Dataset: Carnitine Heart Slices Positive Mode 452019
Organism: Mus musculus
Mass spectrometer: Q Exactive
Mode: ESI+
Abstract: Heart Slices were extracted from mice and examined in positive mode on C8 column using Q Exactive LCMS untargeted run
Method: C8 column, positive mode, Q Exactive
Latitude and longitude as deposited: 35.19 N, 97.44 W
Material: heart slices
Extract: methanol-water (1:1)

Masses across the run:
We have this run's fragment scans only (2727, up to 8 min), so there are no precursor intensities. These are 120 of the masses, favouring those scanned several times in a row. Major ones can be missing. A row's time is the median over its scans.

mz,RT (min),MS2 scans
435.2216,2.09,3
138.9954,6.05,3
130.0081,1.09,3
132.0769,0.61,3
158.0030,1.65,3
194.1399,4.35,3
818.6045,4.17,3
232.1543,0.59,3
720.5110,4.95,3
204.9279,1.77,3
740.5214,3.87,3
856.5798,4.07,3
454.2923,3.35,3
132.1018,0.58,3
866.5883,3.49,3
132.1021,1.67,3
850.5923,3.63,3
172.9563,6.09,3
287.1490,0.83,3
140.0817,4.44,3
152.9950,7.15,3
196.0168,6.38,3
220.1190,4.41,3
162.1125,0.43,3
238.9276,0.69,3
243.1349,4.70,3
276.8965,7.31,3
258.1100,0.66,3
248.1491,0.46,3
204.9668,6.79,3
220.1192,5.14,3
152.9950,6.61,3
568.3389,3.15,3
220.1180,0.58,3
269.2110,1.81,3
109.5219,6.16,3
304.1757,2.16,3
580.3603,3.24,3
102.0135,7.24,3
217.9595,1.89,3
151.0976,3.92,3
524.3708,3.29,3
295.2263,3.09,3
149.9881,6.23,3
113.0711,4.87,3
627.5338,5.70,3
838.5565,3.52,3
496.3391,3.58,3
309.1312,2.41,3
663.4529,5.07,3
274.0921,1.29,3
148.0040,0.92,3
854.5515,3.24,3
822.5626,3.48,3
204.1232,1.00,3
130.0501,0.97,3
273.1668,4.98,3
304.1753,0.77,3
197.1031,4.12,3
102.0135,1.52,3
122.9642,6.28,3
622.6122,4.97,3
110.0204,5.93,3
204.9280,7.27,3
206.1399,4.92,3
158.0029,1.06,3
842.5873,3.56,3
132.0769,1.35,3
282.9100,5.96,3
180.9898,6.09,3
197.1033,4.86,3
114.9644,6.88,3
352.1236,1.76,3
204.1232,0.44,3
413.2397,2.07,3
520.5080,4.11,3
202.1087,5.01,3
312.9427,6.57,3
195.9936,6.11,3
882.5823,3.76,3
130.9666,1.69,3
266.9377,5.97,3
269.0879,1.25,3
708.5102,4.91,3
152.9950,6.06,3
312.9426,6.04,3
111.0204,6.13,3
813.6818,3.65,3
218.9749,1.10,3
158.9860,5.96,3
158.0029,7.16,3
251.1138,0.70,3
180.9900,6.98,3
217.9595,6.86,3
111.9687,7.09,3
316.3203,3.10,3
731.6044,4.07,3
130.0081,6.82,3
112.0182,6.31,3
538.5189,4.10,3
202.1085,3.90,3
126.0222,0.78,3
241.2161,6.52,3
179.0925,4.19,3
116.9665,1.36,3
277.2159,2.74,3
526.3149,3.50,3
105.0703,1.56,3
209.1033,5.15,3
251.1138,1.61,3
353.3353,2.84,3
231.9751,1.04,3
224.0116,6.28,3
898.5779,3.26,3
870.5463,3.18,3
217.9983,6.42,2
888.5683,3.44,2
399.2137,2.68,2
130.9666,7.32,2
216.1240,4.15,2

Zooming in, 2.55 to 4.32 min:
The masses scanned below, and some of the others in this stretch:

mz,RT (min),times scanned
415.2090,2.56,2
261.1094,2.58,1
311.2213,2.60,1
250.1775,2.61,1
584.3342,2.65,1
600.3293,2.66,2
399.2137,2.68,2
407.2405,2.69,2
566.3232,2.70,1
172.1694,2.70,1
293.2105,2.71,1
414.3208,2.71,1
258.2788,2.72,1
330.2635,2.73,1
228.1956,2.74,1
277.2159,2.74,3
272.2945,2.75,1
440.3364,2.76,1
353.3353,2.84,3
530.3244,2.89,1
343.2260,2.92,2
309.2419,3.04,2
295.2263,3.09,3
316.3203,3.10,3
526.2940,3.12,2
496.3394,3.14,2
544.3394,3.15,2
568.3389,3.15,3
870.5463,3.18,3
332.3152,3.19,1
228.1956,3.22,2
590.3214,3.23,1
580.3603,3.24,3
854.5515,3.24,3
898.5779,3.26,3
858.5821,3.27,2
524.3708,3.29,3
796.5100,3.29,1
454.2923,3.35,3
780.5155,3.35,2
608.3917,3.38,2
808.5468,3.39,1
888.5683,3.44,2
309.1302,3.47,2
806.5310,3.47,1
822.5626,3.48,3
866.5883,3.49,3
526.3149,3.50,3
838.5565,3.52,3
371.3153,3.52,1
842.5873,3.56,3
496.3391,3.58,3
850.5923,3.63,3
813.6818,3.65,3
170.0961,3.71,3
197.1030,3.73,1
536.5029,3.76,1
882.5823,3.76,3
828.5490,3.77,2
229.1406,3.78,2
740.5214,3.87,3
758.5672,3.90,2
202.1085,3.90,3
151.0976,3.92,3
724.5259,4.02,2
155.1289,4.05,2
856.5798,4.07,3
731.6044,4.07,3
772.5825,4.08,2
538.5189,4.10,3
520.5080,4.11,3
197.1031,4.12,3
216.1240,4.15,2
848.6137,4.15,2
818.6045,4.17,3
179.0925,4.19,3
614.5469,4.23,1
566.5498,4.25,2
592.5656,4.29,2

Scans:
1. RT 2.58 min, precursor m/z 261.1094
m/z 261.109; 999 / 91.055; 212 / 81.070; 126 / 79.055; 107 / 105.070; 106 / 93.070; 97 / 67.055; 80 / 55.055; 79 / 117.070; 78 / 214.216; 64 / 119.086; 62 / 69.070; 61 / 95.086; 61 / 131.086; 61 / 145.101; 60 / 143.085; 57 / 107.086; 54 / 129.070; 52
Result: Likely formula C13H18O4 ([M+Na]+, ion C13H18NaO4+). Class: Benzene and substituted derivatives. Another ion of the same compound would help confirm this.
Peaks:
- m/z 261.109 C13H18NaO4+ precursor
- m/z 145.101 C11H13+
- m/z 143.085 C11H11+
- m/z 131.086 C10H11+
- m/z 129.070 C10H9+
- m/z 119.086 C9H11+
- m/z 117.070 C9H9+
- m/z 107.086 C8H11+
- m/z 105.070 C8H9+
- m/z 95.086 C7H11+
- m/z 93.070 C7H9+
- m/z 91.055 C7H7+
- m/z 81.070 C6H9+
- m/z 79.055 C6H7+
- m/z 69.070 C5H9+
- m/z 67.055 C5H7+
- m/z 55.055 C4H7+

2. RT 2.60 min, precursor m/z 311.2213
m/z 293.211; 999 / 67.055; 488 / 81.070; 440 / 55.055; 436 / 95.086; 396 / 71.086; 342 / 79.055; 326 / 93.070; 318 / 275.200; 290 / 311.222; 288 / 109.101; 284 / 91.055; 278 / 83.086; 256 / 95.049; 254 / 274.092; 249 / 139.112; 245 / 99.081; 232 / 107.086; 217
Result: Composition C18H31O4+; not identified further.
Peaks:
- m/z 311.222 C18H31O4+ precursor
- m/z 293.211 C18H29O3+
- m/z 139.112 C9H15O+
- m/z 109.101 C8H13+
- m/z 107.086 C8H11+
- m/z 99.081 C6H11O+
- m/z 95.086 C7H11+
- m/z 95.049 C6H7O+
- m/z 93.070 C7H9+
- m/z 91.055 C7H7+
- m/z 83.086 C6H11+
- m/z 81.070 C6H9+
- m/z 79.055 C6H7+
- m/z 71.086 C5H11+
- m/z 67.055 C5H7+
- m/z 55.055 C4H7+

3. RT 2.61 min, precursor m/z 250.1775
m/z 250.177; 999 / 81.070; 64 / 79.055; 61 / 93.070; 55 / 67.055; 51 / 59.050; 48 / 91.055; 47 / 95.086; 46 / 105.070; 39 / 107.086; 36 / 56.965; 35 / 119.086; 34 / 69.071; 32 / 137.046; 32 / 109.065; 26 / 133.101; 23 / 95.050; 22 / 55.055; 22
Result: Composition C13H25NNaO2+; not identified further. Another ion of the same compound would help confirm this.
Peaks:
- m/z 250.177 C13H25NNaO2+ precursor
- m/z 133.101 C10H13+
- m/z 119.086 C9H11+
- m/z 109.065 C7H9O+
- m/z 107.086 C8H11+
- m/z 105.070 C8H9+
- m/z 95.086 C7H11+
- m/z 95.050 C6H7O+
- m/z 93.070 C7H9+
- m/z 91.055 C7H7+
- m/z 81.070 C6H9+
- m/z 79.055 C6H7+
- m/z 69.071 C5H9+
- m/z 67.055 C5H7+
- m/z 59.050 C3H7O+
- m/z 55.055 C4H7+

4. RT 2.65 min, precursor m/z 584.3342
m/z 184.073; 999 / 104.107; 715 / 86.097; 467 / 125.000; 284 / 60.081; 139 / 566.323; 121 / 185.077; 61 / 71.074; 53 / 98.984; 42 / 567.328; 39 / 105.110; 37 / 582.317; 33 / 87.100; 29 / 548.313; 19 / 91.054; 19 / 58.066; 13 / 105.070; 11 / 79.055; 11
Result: Tentatively the lipid LPC 22:6;O (C30H50NO8P, [M+H]+).
Peaks:
- m/z 566.323 C30H49NO7P+
- m/z 184.073 C5H15NO4P+
- m/z 125.000 C2H6O4P+
- m/z 104.107 C5H14NO+
- m/z 98.984 H4O4P+
- m/z 86.097 C5H12N+
- m/z 60.081 C3H10N+

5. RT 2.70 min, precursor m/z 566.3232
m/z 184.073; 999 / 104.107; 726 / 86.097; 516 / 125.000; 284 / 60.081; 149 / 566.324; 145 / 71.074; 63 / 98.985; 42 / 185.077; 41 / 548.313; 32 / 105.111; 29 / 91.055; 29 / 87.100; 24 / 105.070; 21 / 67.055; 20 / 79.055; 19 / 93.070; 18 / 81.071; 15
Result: Appears at about the same time as scan 4, and the two masses fit one molecule, C30H50NO8P, as [M+H]+ there and [M+H-H2O]+ here. From this scan alone: Composition C28H50NNaO7P+; not identified further. Class: Glycerophospholipids.
Peaks:
- m/z 566.324 C28H50NNaO7P+ precursor
- m/z 104.107 C5H14NO+
- m/z 86.097 C5H12N+
- m/z 60.081 C3H10N+

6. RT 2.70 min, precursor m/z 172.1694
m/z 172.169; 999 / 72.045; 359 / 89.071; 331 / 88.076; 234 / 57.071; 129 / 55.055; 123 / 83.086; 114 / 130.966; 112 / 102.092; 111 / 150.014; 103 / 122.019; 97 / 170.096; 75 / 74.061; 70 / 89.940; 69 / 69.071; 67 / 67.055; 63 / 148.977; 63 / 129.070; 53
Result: Likely formula C10H21NO ([M+H]+, ion C10H22NO+).
Peaks:
- m/z 172.169 C10H22NO+ precursor
- m/z 102.092 C5H12NO+
- m/z 88.076 C4H10NO+
- m/z 83.086 C6H11+
- m/z 74.061 C3H8NO+
- m/z 72.045 C3H6NO+
- m/z 69.071 C5H9+
- m/z 67.055 C5H7+
- m/z 57.071 C4H9+
- m/z 55.055 C4H7+
Chance of each structure for C10H21NO [M+H]+:
- Decanamide, CCCCCCCCCC(N)=O: 0.13
- something else: 0.87

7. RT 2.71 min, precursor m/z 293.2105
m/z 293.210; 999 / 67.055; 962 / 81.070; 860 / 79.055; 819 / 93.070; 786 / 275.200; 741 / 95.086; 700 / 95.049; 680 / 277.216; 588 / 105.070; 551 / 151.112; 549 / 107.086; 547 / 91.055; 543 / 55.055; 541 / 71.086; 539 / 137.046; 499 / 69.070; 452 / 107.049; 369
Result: Composition C18H29O3+; not identified further.
Peaks:
- m/z 293.210 C18H29O3+ precursor
- m/z 275.200 C18H27O2+
- m/z 151.112 C10H15O+
- m/z 107.086 C8H11+
- m/z 107.049 C7H7O+
- m/z 105.070 C8H9+
- m/z 95.086 C7H11+
- m/z 95.049 C6H7O+
- m/z 93.070 C7H9+
- m/z 91.055 C7H7+
- m/z 81.070 C6H9+
- m/z 79.055 C6H7+
- m/z 71.086 C5H11+
- m/z 69.070 C5H9+
- m/z 67.055 C5H7+
- m/z 55.055 C4H7+

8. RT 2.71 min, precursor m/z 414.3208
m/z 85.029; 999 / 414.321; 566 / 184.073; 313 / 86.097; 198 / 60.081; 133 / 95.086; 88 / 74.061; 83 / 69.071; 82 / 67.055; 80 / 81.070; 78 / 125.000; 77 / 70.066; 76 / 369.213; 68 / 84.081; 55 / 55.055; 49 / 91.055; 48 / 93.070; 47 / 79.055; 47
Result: [M+H]+ of CAR 16:1;O, C23H43NO5 (rule-based lipid annotation). Only the carbons, unsaturation and extra oxygens of the chain are known.
Peaks:
- m/z 414.321 C23H44NO5+ precursor
- m/z 95.086 C7H11+
- m/z 93.070 C7H9+
- m/z 91.055 C7H7+
- m/z 86.097 C5H12N+
- m/z 85.029 C4H5O2+
- m/z 84.081 C5H10N+
- m/z 81.070 C6H9+
- m/z 79.055 C6H7+
- m/z 74.061 C3H8NO+
- m/z 70.066 C4H8N+
- m/z 69.071 C5H9+
- m/z 67.055 C5H7+
- m/z 60.081 C3H10N+
- m/z 55.055 C4H7+

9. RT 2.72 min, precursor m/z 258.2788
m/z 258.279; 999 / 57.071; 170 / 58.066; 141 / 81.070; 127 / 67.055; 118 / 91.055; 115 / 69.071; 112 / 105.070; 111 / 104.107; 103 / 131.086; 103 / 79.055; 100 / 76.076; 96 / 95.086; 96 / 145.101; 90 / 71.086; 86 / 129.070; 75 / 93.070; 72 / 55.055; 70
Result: Ion formula probably C16H36NO+.

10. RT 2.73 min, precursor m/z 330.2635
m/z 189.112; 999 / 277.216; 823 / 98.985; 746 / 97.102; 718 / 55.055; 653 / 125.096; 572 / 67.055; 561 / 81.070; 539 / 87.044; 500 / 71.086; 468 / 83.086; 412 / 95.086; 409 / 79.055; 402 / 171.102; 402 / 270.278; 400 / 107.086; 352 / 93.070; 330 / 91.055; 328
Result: Composition C18H36NO4+; not identified further.
Peaks:
- m/z 277.216 C18H29O2+
- m/z 189.112 C9H17O4+
- m/z 171.102 C9H15O3+
- m/z 125.096 C8H13O+
- m/z 107.086 C8H11+
- m/z 97.102 C7H13+
- m/z 95.086 C7H11+
- m/z 93.070 C7H9+
- m/z 91.055 C7H7+
- m/z 87.044 C4H7O2+
- m/z 83.086 C6H11+
- m/z 81.070 C6H9+
- m/z 79.055 C6H7+
- m/z 71.086 C5H11+
- m/z 67.055 C5H7+
- m/z 55.055 C4H7+

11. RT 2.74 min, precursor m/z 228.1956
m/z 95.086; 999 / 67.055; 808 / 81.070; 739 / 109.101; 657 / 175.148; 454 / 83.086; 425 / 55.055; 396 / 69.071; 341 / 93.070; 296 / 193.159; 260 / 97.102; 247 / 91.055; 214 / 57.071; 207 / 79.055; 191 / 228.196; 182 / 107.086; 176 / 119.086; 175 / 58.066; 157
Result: Composition C13H26NO2+; not identified further.
Peaks:
- m/z 228.196 C13H26NO2+ precursor
- m/z 193.159 C13H21O+
- m/z 175.148 C13H19+
- m/z 119.086 C9H11+
- m/z 109.101 C8H13+
- m/z 107.086 C8H11+
- m/z 97.102 C7H13+
- m/z 95.086 C7H11+
- m/z 93.070 C7H9+
- m/z 91.055 C7H7+
- m/z 83.086 C6H11+
- m/z 81.070 C6H9+
- m/z 79.055 C6H7+
- m/z 69.071 C5H9+
- m/z 67.055 C5H7+
- m/z 57.071 C4H9+
- m/z 55.055 C4H7+

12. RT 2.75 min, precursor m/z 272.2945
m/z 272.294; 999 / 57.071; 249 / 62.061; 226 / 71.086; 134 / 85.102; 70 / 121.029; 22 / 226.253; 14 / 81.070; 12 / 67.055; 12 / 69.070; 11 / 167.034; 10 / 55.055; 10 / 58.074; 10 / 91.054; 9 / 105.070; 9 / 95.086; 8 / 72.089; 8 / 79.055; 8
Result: Likely formula C17H37NO ([M+H]+, ion C17H38NO+).
Peaks:
- m/z 272.294 C17H38NO+ precursor
- m/z 226.253 C15H32N+
- m/z 85.102 C6H13+
- m/z 81.070 C6H9+
- m/z 71.086 C5H11+
- m/z 69.070 C5H9+
- m/z 67.055 C5H7+
- m/z 62.061 C2H8NO+
- m/z 57.071 C4H9+

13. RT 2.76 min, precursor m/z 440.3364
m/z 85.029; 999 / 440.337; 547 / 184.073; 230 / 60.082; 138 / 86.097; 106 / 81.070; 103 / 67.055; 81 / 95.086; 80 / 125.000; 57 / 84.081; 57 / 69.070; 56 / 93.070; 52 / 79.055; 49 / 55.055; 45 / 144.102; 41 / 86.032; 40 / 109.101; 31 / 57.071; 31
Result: Fragments are those of a acylcarnitine. Mass fits CAR 18:2;O, C25H45NO5, as [M+H]+. Only the carbons, unsaturation and extra oxygens of the chain are known.
Peaks:
- m/z 440.337 C25H46NO5+ precursor
- m/z 144.102 C7H14NO2+
- m/z 95.086 C7H11+
- m/z 93.070 C7H9+
- m/z 86.097 C5H12N+
- m/z 85.029 C4H5O2+
- m/z 84.081 C5H10N+
- m/z 81.070 C6H9+
- m/z 79.055 C6H7+
- m/z 69.070 C5H9+
- m/z 67.055 C5H7+
- m/z 60.082 C3H10N+
- m/z 55.055 C4H7+

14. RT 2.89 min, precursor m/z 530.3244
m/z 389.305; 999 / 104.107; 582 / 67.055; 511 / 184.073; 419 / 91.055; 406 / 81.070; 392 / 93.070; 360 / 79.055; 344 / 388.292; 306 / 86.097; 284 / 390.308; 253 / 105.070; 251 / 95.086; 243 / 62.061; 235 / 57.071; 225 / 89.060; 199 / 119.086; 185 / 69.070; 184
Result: Ion formula probably C27H49NO7P+.
Peaks:
- m/z 389.305 C25H41O3+
- m/z 184.073 C5H15NO4P+
- m/z 119.086 C9H11+
- m/z 105.070 C8H9+
- m/z 104.107 C5H14NO+
- m/z 95.086 C7H11+
- m/z 93.070 C7H9+
- m/z 91.055 C7H7+
- m/z 86.097 C5H12N+
- m/z 81.070 C6H9+
- m/z 79.055 C6H7+
- m/z 69.070 C5H9+
- m/z 67.055 C5H7+
- m/z 62.061 C2H8NO+
- m/z 57.071 C4H9+

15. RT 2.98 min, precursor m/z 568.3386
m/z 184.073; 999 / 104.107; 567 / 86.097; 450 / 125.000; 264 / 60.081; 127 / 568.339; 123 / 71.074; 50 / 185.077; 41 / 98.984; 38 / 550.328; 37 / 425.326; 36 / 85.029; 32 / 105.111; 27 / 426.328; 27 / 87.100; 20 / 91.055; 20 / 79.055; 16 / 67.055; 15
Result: Lipid: LPC 22:6 (C30H50NO7P, [M+H]+). The chain is known only by its carbons and double bonds.
Peaks:
- m/z 568.339 C30H51NO7P+ precursor
- m/z 184.073 C5H15NO4P+
- m/z 125.000 C2H6O4P+
- m/z 104.107 C5H14NO+
- m/z 86.097 C5H12N+
- m/z 60.081 C3H10N+

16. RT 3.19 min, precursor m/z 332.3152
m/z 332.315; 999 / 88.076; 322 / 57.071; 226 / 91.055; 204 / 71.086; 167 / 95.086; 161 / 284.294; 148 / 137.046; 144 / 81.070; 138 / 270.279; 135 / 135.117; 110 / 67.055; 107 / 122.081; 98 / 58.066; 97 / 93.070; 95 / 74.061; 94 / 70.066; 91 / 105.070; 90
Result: Ion formula probably C19H42NO3+. The call may need more than this one scan.
Peaks:
- m/z 332.315 C19H42NO3+ precursor
- m/z 284.294 C18H38NO+
- m/z 270.279 C17H36NO+
- m/z 135.117 C10H15+
- m/z 122.081 C4H12NO3+
- m/z 105.070 C8H9+
- m/z 95.086 C7H11+
- m/z 93.070 C7H9+
- m/z 91.055 C7H7+
- m/z 88.076 C4H10NO+
- m/z 81.070 C6H9+
- m/z 74.061 C3H8NO+
- m/z 71.086 C5H11+
- m/z 70.066 C4H8N+
- m/z 67.055 C5H7+
- m/z 58.066 C3H8N+
- m/z 57.071 C4H9+
Chance of each structure for C19H42NO3 [M]+:
- CCCCCCCCCCCCCCC[N+](O)(CCO)CCO (in silico): 0.10
- something else: 0.90

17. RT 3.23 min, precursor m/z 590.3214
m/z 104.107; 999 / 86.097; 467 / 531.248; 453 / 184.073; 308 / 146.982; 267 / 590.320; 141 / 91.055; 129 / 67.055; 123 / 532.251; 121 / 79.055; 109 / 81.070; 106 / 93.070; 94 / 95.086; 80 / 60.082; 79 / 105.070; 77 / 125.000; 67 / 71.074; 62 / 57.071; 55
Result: This mass peaks at the same time as that of scan 15, and together they fit one molecule, C30H50NO7P, as [M+H]+ there and [M+Na]+ here. Tentatively the lipid LPC 22:6 (C30H50NO7P, [M+Na]+).
Peaks:
- m/z 590.320 C30H50NNaO7P+ precursor
- m/z 531.248 C27H41NaO7P+
- m/z 146.982 C2H5NaO4P+
- m/z 105.070 C8H9+
- m/z 104.107 C5H14NO+
- m/z 95.086 C7H11+
- m/z 93.070 C7H9+
- m/z 91.055 C7H7+
- m/z 86.097 C5H12N+
- m/z 81.070 C6H9+
- m/z 79.055 C6H7+
- m/z 67.055 C5H7+
- m/z 60.082 C3H10N+
- m/z 57.071 C4H9+

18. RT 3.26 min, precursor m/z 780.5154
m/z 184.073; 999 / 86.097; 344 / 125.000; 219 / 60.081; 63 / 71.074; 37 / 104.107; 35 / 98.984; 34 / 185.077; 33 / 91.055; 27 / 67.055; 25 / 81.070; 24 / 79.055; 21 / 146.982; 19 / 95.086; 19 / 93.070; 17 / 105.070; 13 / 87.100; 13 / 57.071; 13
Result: Fragments with one fitting formula: 86.097 C5H12N+, 60.081 C3H10N+. No formula scored well. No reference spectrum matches.

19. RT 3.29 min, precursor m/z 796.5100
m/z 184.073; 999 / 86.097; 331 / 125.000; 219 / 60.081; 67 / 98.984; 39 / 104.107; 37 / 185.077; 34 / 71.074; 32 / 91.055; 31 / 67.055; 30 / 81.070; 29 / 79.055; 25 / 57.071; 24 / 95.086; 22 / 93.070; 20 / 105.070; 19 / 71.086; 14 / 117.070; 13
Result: Fragments with one fitting formula: 86.097 C5H12N+, 60.081 C3H10N+. No formula scored well. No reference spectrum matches.

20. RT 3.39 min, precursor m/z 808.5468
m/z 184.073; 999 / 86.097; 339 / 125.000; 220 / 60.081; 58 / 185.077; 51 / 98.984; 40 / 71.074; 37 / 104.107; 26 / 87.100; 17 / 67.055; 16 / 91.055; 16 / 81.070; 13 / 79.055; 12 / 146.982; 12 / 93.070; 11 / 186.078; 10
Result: Ion formula probably C45H79NO9P+.
Peaks:
- m/z 184.073 C5H15NO4P+
- m/z 125.000 C2H6O4P+
- m/z 98.984 H4O4P+
- m/z 86.097 C5H12N+
- m/z 60.081 C3H10N+

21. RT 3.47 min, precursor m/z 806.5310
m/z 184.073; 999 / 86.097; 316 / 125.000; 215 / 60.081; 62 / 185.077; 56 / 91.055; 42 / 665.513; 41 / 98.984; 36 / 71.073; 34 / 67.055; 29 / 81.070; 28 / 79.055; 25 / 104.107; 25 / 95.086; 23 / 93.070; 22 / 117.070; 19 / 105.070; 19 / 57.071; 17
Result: Ion formula probably C45H77NO9P+.
Peaks:
- m/z 184.073 C5H15NO4P+
- m/z 125.000 C2H6O4P+
- m/z 91.055 C7H7+
- m/z 86.097 C5H12N+
- m/z 60.081 C3H10N+

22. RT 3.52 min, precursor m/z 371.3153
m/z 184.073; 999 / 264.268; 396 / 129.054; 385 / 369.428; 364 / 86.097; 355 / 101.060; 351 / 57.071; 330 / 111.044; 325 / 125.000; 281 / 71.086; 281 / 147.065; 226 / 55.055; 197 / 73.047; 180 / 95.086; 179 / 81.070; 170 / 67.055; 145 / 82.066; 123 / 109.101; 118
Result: Fragments with one fitting formula: 111.044 C6H7O2+, 109.101 C8H13+, 101.060 C5H9O2+, 95.086 C7H11+, 86.097 C5H12N+, 82.066 C5H8N+, 81.070 C6H9+, 71.086 C5H11+, 67.055 C5H7+, 57.071 C4H9+, 55.055 C4H7+. No formula scored well. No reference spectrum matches.

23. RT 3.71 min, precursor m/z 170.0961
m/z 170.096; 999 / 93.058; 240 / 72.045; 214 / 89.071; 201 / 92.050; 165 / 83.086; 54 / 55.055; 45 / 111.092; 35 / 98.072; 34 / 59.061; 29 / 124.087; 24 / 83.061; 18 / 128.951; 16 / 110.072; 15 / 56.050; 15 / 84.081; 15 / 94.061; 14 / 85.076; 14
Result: Composition C12H12N+; not identified further.

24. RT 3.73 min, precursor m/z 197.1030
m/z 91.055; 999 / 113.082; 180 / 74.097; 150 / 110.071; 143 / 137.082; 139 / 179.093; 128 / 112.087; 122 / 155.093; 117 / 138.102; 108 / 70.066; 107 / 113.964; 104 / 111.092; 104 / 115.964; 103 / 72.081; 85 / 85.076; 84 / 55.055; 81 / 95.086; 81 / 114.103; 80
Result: Likely formula C8H12N4O2 ([M+H]+, ion C8H13N4O2+). This scan alone may not settle the call.
Peaks:
- m/z 179.093 C8H11N4O+
- m/z 155.093 C6H11N4O+
- m/z 138.102 C7H12N3+
- m/z 137.082 C6H9N4+
- m/z 114.103 C5H12N3+
- m/z 113.082 C4H9N4+
- m/z 112.087 C5H10N3+
- m/z 111.092 C6H11N2+
- m/z 110.071 C5H8N3+
- m/z 85.076 C4H9N2+
- m/z 72.081 C4H10N+
- m/z 70.066 C4H8N+
- m/z 55.055 C4H7+

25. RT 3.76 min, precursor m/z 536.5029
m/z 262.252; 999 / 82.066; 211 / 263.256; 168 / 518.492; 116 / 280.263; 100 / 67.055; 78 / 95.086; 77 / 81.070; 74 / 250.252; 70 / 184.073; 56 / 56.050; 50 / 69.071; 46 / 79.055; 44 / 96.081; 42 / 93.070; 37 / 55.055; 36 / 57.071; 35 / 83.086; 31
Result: Composition C34H66NO3+; not identified further.

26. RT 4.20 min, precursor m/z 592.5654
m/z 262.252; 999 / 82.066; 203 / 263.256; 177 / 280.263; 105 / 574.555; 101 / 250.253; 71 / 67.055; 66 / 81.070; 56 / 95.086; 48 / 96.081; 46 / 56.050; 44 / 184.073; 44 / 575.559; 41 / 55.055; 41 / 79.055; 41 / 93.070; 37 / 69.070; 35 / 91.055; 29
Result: Tentatively the lipid Cer 38:2;O2 (C38H73NO3, [M+H]+).
Peaks:
- m/z 574.555 C38H72NO2+
- m/z 280.263 C18H34NO+
- m/z 262.252 C18H32N+
- m/z 250.253 C17H32N+
- m/z 96.081 C6H10N+
- m/z 95.086 C7H11+
- m/z 82.066 C5H8N+
- m/z 81.070 C6H9+
- m/z 79.055 C6H7+
- m/z 67.055 C5H7+
- m/z 56.050 C3H6N+
- m/z 55.055 C4H7+

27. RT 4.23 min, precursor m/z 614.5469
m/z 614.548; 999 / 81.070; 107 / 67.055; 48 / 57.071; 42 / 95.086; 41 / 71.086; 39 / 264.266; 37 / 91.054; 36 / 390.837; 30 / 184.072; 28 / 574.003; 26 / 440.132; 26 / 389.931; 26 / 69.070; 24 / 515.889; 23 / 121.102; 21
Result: Appears at about the same time as scan 26, and the two masses fit one molecule, C38H73NO3, as [M+H]+ there and [M+Na]+ here. Tentatively the lipid Cer 38:2;O2 (C38H73NO3, [M+Na]+). Another ion of the same compound would help confirm this.
Peaks:
- m/z 614.548 C38H73NNaO3+ precursor
- m/z 264.266 C16H35NNa+
- m/z 121.102 C9H13+
- m/z 95.086 C7H11+
- m/z 91.054 C7H7+
- m/z 81.070 C6H9+
- m/z 71.086 C5H11+
- m/z 69.070 C5H9+
- m/z 67.055 C5H7+
- m/z 57.071 C4H9+

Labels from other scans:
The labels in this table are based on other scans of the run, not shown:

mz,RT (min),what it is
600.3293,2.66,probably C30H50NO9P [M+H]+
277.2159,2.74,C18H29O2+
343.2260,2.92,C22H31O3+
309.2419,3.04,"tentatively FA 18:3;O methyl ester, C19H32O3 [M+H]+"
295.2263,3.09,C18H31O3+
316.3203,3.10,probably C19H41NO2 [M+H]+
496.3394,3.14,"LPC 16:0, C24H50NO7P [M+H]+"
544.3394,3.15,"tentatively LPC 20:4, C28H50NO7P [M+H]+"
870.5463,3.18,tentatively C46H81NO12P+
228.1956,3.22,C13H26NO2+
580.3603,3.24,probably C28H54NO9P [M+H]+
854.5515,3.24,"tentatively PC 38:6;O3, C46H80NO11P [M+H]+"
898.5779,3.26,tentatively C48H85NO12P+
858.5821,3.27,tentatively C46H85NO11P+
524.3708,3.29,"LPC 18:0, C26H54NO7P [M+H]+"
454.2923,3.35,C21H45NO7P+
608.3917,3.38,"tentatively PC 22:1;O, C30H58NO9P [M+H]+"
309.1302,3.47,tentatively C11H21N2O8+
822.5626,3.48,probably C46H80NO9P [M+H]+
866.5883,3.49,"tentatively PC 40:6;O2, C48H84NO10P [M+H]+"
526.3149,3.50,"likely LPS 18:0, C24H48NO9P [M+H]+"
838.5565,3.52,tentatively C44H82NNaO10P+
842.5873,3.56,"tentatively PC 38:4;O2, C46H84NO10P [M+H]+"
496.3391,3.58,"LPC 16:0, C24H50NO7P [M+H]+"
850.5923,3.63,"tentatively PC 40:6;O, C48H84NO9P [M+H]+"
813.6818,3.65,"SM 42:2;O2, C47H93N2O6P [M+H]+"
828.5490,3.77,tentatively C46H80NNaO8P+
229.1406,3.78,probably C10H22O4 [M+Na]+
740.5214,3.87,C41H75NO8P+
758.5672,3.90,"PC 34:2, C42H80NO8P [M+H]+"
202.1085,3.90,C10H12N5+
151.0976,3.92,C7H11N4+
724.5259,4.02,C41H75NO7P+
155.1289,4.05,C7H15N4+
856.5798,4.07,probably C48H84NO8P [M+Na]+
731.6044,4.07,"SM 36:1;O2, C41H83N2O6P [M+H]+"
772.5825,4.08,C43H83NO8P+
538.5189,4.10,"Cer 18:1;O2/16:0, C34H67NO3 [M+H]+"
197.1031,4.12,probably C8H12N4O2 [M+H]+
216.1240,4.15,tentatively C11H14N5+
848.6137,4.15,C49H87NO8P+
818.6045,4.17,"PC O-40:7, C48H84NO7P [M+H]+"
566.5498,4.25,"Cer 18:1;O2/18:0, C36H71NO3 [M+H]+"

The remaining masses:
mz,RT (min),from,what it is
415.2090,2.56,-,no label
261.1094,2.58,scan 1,probably C13H18O4 [M+Na]+
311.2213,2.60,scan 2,C18H31O4+
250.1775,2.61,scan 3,probably C13H25NNaO2+
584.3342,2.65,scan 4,"tentatively LPC 22:6;O, C30H50NO8P [M+H]+"
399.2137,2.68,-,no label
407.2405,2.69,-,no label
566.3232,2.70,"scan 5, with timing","C28H50NNaO7P+, though it may just be [M+H-H2O]+ of the molecule that gives 584.3342 (tentatively LPC 22:6;O)"
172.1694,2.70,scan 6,probably C10H21NO [M+H]+
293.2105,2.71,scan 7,C18H29O3+
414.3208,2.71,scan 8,"CAR 16:1;O, C23H43NO5 [M+H]+"
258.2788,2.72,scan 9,tentatively C16H36NO+
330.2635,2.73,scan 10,C18H36NO4+
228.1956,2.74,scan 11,C13H26NO2+
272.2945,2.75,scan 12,probably C17H37NO [M+H]+
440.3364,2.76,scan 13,"CAR 18:2;O, C25H45NO5 [M+H]+"
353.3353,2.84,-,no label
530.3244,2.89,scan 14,tentatively C27H49NO7P+
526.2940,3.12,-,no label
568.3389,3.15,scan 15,"LPC 22:6, C30H50NO7P [M+H]+"
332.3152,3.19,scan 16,tentatively C19H42NO3+
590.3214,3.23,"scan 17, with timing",probably [M+Na]+ of the molecule that gives 568.3389 (LPC 22:6)
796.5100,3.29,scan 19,no label
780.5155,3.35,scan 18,no label
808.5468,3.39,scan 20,tentatively C45H79NO9P+
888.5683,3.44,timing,probably [M+Na]+ of the molecule that gives 866.5883 (tentatively PC 40:6;O2)
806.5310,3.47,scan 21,tentatively C45H77NO9P+
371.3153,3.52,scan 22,no label
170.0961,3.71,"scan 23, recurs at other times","probably C12H12N+ (perhaps background, or a peak's tail)"
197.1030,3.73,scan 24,probably C8H12N4O2 [M+H]+
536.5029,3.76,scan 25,probably C34H66NO3+
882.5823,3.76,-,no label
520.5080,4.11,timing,probably [M+H-H2O]+ of the molecule that gives 538.5189 (Cer 18:1;O2/16:0)
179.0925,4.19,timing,probably [M+H-H2O]+ of the molecule that gives 197.1031 (C8H12N4O2)
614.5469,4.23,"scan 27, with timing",probably [M+Na]+ of the molecule that gives 592.5656 (tentatively Cer 38:2;O2)
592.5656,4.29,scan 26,"tentatively Cer 38:2;O2, C38H73NO3 [M+H]+"

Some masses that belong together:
- At 3.15 min, 2 masses probably come from one molecule, LPC 22:6 (C30H50NO7P): 568.3389 [M+H]+ and 590.3214 [M+Na]+.
- At 3.49 min, 2 masses probably come from one molecule, tentatively PC 40:6;O2 (C48H84NO10P): 866.5883 [M+H]+ and 888.5683 [M+Na]+.
- At 4.10 min, 2 masses probably come from one molecule, Cer 18:1;O2/16:0 (C34H67NO3): 538.5189 [M+H]+ and 520.5080 [M+H-H2O]+.
- At 4.12 min, 2 masses probably come from one molecule, C8H12N4O2: 197.1031 [M+H]+ and 179.0925 [M+H-H2O]+.
- At 4.29 min, 2 masses probably come from one molecule, tentatively Cer 38:2;O2 (C38H73NO3): 592.5656 [M+H]+ and 614.5469 [M+Na]+.